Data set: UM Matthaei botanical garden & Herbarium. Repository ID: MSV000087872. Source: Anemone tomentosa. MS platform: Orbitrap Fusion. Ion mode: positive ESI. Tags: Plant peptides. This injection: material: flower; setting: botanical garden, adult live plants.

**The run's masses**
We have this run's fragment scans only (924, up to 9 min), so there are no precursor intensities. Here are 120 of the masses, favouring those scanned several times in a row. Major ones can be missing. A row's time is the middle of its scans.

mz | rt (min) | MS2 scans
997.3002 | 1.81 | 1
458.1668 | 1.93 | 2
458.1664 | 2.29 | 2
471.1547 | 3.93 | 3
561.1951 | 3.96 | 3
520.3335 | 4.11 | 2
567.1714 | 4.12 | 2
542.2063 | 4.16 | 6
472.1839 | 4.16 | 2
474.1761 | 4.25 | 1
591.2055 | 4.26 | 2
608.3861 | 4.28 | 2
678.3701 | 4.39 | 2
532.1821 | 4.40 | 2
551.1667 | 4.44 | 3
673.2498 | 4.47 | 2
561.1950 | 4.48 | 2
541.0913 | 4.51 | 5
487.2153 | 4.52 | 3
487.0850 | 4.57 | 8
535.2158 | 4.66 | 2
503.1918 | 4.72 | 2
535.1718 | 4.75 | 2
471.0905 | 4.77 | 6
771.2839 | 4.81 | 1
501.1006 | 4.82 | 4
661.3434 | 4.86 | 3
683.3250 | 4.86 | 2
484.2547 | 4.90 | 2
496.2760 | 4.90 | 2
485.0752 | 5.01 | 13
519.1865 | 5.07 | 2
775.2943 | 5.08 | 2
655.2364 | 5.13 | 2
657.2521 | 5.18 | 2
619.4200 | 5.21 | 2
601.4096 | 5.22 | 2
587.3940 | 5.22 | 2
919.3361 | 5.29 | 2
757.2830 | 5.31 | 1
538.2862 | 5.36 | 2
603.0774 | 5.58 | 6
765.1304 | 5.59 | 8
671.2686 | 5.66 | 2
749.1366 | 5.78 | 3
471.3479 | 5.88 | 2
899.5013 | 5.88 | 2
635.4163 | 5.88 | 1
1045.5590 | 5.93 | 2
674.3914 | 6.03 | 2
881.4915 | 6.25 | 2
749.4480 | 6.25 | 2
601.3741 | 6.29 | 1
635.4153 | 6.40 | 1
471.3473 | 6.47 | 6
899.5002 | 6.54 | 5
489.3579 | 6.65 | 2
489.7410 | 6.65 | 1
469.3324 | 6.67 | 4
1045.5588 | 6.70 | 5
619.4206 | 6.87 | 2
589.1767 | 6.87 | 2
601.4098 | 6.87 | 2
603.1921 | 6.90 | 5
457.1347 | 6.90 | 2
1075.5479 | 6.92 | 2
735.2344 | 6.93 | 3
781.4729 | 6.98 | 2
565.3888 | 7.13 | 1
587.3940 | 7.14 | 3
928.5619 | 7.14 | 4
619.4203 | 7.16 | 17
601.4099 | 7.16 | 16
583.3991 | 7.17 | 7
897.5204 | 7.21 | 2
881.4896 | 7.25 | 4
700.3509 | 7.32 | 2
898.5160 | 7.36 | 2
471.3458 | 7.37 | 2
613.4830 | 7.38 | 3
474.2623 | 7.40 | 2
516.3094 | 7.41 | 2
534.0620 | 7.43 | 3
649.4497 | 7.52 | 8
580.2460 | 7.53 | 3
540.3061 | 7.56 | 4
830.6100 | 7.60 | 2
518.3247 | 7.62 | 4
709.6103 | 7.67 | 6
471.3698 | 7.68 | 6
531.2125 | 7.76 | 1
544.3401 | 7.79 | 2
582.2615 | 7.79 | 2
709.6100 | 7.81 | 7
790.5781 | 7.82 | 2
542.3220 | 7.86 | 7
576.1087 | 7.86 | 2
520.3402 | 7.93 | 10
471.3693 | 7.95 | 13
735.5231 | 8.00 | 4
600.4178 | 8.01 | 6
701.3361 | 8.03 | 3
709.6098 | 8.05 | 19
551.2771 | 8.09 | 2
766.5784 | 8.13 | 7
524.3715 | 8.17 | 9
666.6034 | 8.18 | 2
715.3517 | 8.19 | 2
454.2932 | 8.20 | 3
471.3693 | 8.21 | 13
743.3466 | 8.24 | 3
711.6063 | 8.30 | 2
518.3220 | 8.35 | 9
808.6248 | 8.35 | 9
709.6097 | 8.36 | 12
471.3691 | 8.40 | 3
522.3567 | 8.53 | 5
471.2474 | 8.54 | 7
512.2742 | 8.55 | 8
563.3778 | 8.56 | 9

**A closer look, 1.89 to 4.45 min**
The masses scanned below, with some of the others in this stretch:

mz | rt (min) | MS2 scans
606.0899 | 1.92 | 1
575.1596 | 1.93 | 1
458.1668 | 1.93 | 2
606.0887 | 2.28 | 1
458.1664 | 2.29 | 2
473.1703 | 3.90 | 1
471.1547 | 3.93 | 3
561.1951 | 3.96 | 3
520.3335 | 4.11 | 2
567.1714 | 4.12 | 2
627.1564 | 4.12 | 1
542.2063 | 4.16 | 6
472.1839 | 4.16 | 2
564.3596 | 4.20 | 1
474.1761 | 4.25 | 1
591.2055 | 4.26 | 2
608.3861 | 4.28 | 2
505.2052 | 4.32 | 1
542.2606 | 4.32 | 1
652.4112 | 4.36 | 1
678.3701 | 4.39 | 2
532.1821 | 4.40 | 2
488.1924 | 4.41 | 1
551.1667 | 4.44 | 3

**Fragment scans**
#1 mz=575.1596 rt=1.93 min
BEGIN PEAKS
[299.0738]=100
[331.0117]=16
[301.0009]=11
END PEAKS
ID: Tentative composition C22H32NaO16+. A better scan would help confirm this.

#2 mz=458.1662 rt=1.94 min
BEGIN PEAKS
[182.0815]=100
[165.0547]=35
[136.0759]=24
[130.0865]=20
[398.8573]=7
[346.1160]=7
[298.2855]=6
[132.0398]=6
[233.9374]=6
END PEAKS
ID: Ion C20H28NO11+, likely [M+H]+ of C20H27NO11; structure open. (p = 0.70).
Peak assignments: m/z 130.0865 C6H12NO2+; m/z 136.0759 C8H10NO+; m/z 165.0547 C9H9O3+; m/z 182.0815 C9H12NO3+

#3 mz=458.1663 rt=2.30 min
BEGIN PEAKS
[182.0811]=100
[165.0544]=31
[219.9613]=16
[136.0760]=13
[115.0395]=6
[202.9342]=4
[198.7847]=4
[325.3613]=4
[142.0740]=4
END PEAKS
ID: Ion C20H28NO11+, likely [M+H]+ of C20H27NO11; structure open. (p = 0.70). Likely class: Carboxylic acids and derivatives.
Peak assignments: m/z 115.0395 C5H7O3+; m/z 136.0760 C8H10NO+; m/z 165.0544 C9H9O3+; m/z 182.0811 C9H12NO3+

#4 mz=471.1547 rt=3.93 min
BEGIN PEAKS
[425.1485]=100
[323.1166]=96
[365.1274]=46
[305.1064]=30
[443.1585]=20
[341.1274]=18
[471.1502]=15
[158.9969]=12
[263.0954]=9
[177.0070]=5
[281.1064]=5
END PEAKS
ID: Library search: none. Ranked ion formulas (unconfirmed): C18H31O12S+ 0.11.

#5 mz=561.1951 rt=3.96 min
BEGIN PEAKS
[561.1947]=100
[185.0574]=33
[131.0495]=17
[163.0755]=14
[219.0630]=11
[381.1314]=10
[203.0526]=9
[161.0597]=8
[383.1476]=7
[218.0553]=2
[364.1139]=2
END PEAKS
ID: [M+Na]+ of C26H34O12; a weak lead is COc1cc(C(O)C(CO)Oc2ccc(C=CCOC3OC(CO)C(O)C(O)C3O)cc2OC)ccc1O or something close to it. (p = 0.51).
Peak assignments: m/z 131.0495 C9H7O+; m/z 161.0597 C10H9O2+; m/z 163.0755 C10H11O2+; m/z 185.0574 C10H10NaO2+; m/z 203.0526 C6H12NaO6+; m/z 219.0630 C10H12NaO4+; m/z 381.1314 C20H22NaO6+; m/z 383.1476 C20H24NaO6+; m/z 561.1947 precursor
Chance of each structure for C26H34O12 [M+Na]+: 0.14 COc1cc(C(O)C(CO)Oc2ccc(C=CCOC3OC(CO)C(O)C(O)C3O)cc2OC)ccc1O; 0.05 COc1cc(C(OC2OC(CO)C(O)C(O)C2O)C(CO)Oc2ccc(C=CCO)cc2OC)ccc1O; 0.81 other

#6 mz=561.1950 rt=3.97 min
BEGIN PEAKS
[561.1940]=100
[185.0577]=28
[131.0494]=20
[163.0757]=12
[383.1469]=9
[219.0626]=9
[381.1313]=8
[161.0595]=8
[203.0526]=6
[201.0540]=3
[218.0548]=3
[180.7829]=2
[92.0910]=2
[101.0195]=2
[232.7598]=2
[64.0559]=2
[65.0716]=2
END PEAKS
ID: [M+Na]+ of C26H34O12; a weak lead is COc1cc(C(O)C(CO)Oc2ccc(C=CCOC3OC(CO)C(O)C(O)C3O)cc2OC)ccc1O or something close to it. (p = 0.51).
Peak assignments: m/z 131.0494 C9H7O+; m/z 161.0595 C10H9O2+; m/z 163.0757 C10H11O2+; m/z 185.0577 C10H10NaO2+; m/z 203.0526 C6H12NaO6+; m/z 219.0626 C10H12NaO4+; m/z 381.1313 C20H22NaO6+; m/z 383.1469 C20H24NaO6+; m/z 561.1940 precursor
Chance of each structure for C26H34O12 [M+Na]+: 0.14 COc1cc(C(O)C(CO)Oc2ccc(C=CCOC3OC(CO)C(O)C(O)C3O)cc2OC)ccc1O; 0.05 COc1cc(C(OC2OC(CO)C(O)C(O)C2O)C(CO)Oc2ccc(C=CCO)cc2OC)ccc1O; 0.81 other

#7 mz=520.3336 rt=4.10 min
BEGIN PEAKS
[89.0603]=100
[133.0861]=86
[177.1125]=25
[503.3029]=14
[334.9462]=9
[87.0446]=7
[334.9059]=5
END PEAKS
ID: [M+NH4]+, C22H46O12, O(CCOCCOCCOCCO)CCOCCOCCOCCOCCOCCOCCO, undecaethylene glycol [level 2].
Peak assignments: m/z 87.0446 C4H7O2+; m/z 89.0603 C4H9O2+ from *CCOCCO; m/z 133.0861 C6H13O3+ from *CCOCCOCCO; m/z 177.1125 C8H17O4+ from *CCOCCOCCOCCO

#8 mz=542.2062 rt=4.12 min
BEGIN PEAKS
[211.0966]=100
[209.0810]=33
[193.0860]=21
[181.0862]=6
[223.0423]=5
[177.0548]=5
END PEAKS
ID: Tentative composition C25H36NO10S+. (p = 0.83).
Peak assignments: m/z 177.0548 C10H9O3+; m/z 181.0862 C10H13O3+; m/z 193.0860 C11H13O3+; m/z 209.0810 C11H13O4+; m/z 211.0966 C11H15O4+

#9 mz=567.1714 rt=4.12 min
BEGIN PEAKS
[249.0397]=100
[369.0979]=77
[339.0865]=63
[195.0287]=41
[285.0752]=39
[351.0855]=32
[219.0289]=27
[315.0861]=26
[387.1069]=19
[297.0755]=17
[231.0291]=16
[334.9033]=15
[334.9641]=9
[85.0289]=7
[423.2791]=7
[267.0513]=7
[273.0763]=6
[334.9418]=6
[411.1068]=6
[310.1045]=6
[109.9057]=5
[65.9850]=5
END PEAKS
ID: Ion C26H31O14+, likely [M+H]+ of C26H30O14; structure open. (p = 0.91). Likely class: Flavonoids.
Peak assignments: m/z 85.0289 C4H5O2+; m/z 195.0287 C9H7O5+; m/z 219.0289 C11H7O5+; m/z 231.0291 C12H7O5+; m/z 249.0397 C12H9O6+; m/z 267.0513 C12H11O7+; m/z 273.0763 C15H13O5+; m/z 369.0979 C20H17O7+

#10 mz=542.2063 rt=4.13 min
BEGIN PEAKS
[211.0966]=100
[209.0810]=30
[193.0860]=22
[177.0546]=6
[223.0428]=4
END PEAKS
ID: Tentative composition C25H36NO10S+. (p = 0.83).
Peak assignments: m/z 177.0546 C10H9O3+; m/z 193.0860 C11H13O3+; m/z 209.0810 C11H13O4+; m/z 211.0966 C11H15O4+; m/z 223.0428 C11H11O3S+

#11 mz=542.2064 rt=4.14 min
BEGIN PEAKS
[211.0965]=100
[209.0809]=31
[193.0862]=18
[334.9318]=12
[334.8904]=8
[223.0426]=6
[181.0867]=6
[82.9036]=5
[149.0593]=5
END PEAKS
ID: Tentative composition C25H36NO10S+. (p = 0.83).
Peak assignments: m/z 149.0593 C9H9O2+; m/z 181.0867 C10H13O3+; m/z 193.0862 C11H13O3+; m/z 209.0809 C11H13O4+; m/z 211.0965 C11H15O4+; m/z 223.0426 C11H11O3S+

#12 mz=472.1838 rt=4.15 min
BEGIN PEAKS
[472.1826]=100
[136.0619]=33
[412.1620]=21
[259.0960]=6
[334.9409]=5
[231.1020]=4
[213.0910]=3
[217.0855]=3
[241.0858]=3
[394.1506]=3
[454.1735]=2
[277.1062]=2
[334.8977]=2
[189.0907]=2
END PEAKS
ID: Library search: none. Ranked ion formulas (unconfirmed): C22H26N5O7+ 0.13. Small ions: 136.0619 C5H6N5+.

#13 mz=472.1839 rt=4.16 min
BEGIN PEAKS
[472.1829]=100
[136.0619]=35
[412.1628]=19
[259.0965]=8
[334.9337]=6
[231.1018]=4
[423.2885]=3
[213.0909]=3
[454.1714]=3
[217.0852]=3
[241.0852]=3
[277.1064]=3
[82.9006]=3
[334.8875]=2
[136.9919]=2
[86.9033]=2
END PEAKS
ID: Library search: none. Ranked ion formulas (unconfirmed): C22H26N5O7+ 0.10. Neutral losses: C2H4O2 to 412.1628. Small ions: 136.0619 C5H6N5+.

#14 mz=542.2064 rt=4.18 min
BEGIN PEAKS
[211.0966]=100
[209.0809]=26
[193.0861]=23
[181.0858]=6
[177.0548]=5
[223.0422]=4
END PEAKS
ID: Tentative composition C25H36NO10S+. (p = 0.83).
Peak assignments: m/z 177.0548 C10H9O3+; m/z 181.0858 C10H13O3+; m/z 193.0861 C11H13O3+; m/z 209.0809 C11H13O4+; m/z 211.0966 C11H15O4+

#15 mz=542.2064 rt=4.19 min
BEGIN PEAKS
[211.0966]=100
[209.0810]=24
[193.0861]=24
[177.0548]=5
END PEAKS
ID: Tentative composition C25H36NO10S+. (p = 0.83).
Peak assignments: m/z 177.0548 C10H9O3+; m/z 193.0861 C11H13O3+; m/z 209.0810 C11H13O4+; m/z 211.0966 C11H15O4+

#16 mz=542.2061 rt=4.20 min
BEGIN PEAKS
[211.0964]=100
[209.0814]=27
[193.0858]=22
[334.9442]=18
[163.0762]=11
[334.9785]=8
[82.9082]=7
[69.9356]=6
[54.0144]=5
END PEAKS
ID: Tentative composition C25H36NO10S+. (p = 0.83).
Peak assignments: m/z 163.0762 C10H11O2+; m/z 193.0858 C11H13O3+; m/z 209.0814 C11H13O4+; m/z 211.0964 C11H15O4+

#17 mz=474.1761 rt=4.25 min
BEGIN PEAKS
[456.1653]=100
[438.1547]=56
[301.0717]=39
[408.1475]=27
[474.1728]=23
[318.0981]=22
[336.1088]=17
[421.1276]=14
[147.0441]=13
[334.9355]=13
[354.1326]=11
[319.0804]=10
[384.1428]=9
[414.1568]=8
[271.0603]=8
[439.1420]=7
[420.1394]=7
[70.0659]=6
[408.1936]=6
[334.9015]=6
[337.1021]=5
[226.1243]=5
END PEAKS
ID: Tentative composition C24H28NO9+.

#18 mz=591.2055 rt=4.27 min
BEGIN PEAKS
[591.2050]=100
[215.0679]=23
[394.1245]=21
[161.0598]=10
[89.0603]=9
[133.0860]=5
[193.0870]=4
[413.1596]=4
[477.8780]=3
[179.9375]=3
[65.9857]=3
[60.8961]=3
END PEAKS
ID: [M+Na]+ of C27H36O13; a weak lead is COc1cc(C(O)C(CO)Oc2c(OC)cc(C=CCOC3OC(CO)C(O)C(O)C3O)cc2OC)ccc1O or something close to it. (p = 0.51).
Peak assignments: m/z 89.0603 C4H9O2+; m/z 133.0860 C6H13O3+; m/z 161.0598 C10H9O2+; m/z 193.0870 C11H13O3+; m/z 215.0679 C11H12NaO3+; m/z 394.1245 C17H23NaO9+•; m/z 413.1596 C21H26NaO7+; m/z 591.2050 precursor
Chance of each structure for C27H36O13 [M+Na]+: 0.32 COc1cc(C(O)C(CO)Oc2c(OC)cc(C=CCOC3OC(CO)C(O)C(O)C3O)cc2OC)ccc1O; 0.68 other

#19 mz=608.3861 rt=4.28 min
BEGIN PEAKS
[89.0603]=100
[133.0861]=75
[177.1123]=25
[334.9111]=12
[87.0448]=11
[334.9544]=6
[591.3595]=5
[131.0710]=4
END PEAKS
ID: Best structure, with high confidence: HO-PEG13-OH, OCCOCCOCCOCCOCCOCCOCCOCCOCCOCCOCCOCCOCCO (C26H54O14, [M+NH4]+). (p = 0.96). Likely class: Organooxygen compounds.
Peak assignments: m/z 87.0448 C4H7O2+; m/z 89.0603 C4H9O2+ from *CCOCCO; m/z 131.0710 C6H11O3+; m/z 133.0861 C6H13O3+ from *CCOCCOCCO; m/z 177.1123 C8H17O4+ from *CCOCCOCCOCCO; m/z 591.3595 C26H55O14+ (NH3 lost)
Chance of each structure for C26H54O14 [M+NH4]+: 0.96 HO-PEG13-OH, OCCOCCOCCOCCOCCOCCOCCOCCOCCOCCOCCOCCOCCO; 0.04 other

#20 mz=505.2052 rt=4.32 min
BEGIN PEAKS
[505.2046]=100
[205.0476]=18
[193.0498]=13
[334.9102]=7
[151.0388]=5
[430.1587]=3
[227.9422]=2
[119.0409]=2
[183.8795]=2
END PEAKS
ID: Tentative composition C24H34NaO10+. (p = 0.72).
Peak assignments: m/z 151.0388 C8H7O3+; m/z 193.0498 C10H9O4+; m/z 205.0476 C9H10NaO4+; m/z 505.2046 precursor

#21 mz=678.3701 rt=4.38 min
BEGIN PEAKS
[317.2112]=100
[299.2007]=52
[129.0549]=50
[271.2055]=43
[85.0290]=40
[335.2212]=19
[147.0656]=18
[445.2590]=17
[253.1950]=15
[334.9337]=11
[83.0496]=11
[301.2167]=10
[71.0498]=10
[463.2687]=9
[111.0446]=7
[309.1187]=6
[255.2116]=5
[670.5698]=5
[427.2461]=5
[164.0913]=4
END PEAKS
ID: Ion C32H56NO14+, likely [M+NH4]+ of C32H52O14; structure open.

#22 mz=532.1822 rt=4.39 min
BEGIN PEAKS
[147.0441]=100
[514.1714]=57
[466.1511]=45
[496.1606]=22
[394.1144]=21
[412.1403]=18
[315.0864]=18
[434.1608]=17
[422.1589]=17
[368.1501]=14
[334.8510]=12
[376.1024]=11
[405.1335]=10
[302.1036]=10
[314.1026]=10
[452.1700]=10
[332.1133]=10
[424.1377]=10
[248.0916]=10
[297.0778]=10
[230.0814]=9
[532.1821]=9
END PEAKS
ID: Tentative composition C26H30NO11+. (p = 0.87).
Peak assignments: m/z 147.0441 C9H7O2+; m/z 230.0814 C13H12NO3+; m/z 297.0778 C17H13O5+; m/z 302.1036 C16H16NO5+; m/z 314.1026 C17H16NO5+; m/z 332.1133 C17H18NO6+; m/z 368.1501 C21H22NO5+; m/z 376.1024 C15H20O11+•; m/z 394.1144 C18H20NO9+; m/z 412.1403 C22H22NO7+; m/z 422.1589 C21H26O9+•; m/z 434.1608 C25H24NO6+; m/z 466.1511 C25H24NO8+; m/z 496.1606 C26H26NO9+ (2 H2O lost); m/z 514.1714 C26H28NO10+ (H2O lost); m/z 532.1821 precursor

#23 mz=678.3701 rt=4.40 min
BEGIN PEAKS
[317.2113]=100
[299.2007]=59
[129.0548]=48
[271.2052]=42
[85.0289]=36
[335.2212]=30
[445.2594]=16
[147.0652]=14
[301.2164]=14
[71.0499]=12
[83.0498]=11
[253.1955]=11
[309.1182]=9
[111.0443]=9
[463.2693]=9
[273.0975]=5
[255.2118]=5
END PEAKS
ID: Ion C32H56NO14+, likely [M+NH4]+ of C32H52O14; structure open. (p = 0.93). Likely class: Prenol lipids.
Peak assignments: m/z 71.0499 C4H7O+; m/z 83.0498 C5H7O+; m/z 85.0289 C4H5O2+; m/z 111.0443 C6H7O2+; m/z 129.0548 C6H9O3+; m/z 147.0652 C6H11O4+; m/z 253.1955 C19H25+; m/z 255.2118 C19H27+; m/z 273.0975 C12H17O7+; m/z 299.2007 C20H27O2+; m/z 301.2164 C20H29O2+; m/z 309.1182 C12H21O9+; m/z 317.2113 C20H29O3+

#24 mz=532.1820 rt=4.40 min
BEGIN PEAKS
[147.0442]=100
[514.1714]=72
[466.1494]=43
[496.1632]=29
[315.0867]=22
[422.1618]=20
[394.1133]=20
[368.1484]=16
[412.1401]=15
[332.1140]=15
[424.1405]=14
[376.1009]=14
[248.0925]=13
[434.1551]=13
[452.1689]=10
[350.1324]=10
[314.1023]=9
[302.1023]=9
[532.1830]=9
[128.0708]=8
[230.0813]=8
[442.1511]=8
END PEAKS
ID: Tentative composition C26H30NO11+. (p = 0.87).
Peak assignments: m/z 128.0708 C6H10NO2+; m/z 147.0442 C9H7O2+; m/z 230.0813 C13H12NO3+; m/z 248.0925 C13H14NO4+; m/z 315.0867 C17H15O6+; m/z 332.1140 C17H18NO6+; m/z 350.1324 C25H18O2+•; m/z 368.1484 C18H24O8+•; m/z 376.1009 C15H20O11+•; m/z 412.1401 C22H22NO7+; m/z 422.1618 C24H24NO6+; m/z 424.1405 C23H22NO7+; m/z 442.1511 C23H24NO8+ (C3H6O3 lost); m/z 452.1689 C22H28O10+•; m/z 466.1494 C22H26O11+•; m/z 496.1632 C26H26NO9+ (2 H2O lost); m/z 514.1714 C26H28NO10+ (H2O lost); m/z 532.1830 precursor

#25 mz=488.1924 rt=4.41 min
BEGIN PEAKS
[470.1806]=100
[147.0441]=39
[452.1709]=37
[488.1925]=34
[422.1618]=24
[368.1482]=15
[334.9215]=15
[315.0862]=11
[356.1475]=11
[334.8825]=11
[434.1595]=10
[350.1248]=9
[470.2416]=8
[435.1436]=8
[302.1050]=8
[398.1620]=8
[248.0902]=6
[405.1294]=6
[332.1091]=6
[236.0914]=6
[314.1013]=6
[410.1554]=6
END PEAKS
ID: Tentative composition C25H30NO9+. Another ion of the same compound would help confirm this.

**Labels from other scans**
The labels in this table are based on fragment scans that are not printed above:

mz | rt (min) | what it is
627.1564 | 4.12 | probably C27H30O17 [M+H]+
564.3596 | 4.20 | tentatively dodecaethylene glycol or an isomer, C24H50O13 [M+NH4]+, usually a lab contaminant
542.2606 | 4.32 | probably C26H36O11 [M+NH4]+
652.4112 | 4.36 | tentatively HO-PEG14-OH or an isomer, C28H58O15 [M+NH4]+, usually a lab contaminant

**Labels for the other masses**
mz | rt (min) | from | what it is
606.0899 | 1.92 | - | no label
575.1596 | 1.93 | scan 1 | tentatively C22H32NaO16+
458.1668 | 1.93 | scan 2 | probably C20H27NO11 [M+H]+
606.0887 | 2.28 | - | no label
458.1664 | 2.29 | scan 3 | probably C20H27NO11 [M+H]+
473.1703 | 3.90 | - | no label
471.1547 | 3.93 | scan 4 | no label
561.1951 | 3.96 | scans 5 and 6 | tentatively COc1cc(C(O)C(CO)Oc2ccc(C=CCOC3OC(CO)C(O)C(O)C3O)cc2OC)ccc1O or an isomer, C26H34O12 [M+Na]+
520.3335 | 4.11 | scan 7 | putatively undecaethylene glycol, C22H46O12 [M+NH4]+, usually a lab contaminant
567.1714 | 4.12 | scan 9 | probably C26H30O14 [M+H]+
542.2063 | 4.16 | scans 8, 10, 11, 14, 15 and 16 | tentatively C25H36NO10S+
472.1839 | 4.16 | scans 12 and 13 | no label
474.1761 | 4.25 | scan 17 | tentatively C24H28NO9+
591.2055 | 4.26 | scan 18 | tentatively COc1cc(C(O)C(CO)Oc2c(OC)cc(C=CCOC3OC(CO)C(O)C(O)C3O)cc2OC)ccc1O or an isomer, C27H36O13 [M+Na]+
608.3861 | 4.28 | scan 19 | HO-PEG13-OH, C26H54O14 [M+NH4]+, usually a lab contaminant
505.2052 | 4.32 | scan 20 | tentatively C24H34NaO10+
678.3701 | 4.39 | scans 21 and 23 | probably C32H52O14 [M+NH4]+
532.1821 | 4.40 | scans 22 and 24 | tentatively C26H30NO11+
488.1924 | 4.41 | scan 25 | tentatively C25H30NO9+
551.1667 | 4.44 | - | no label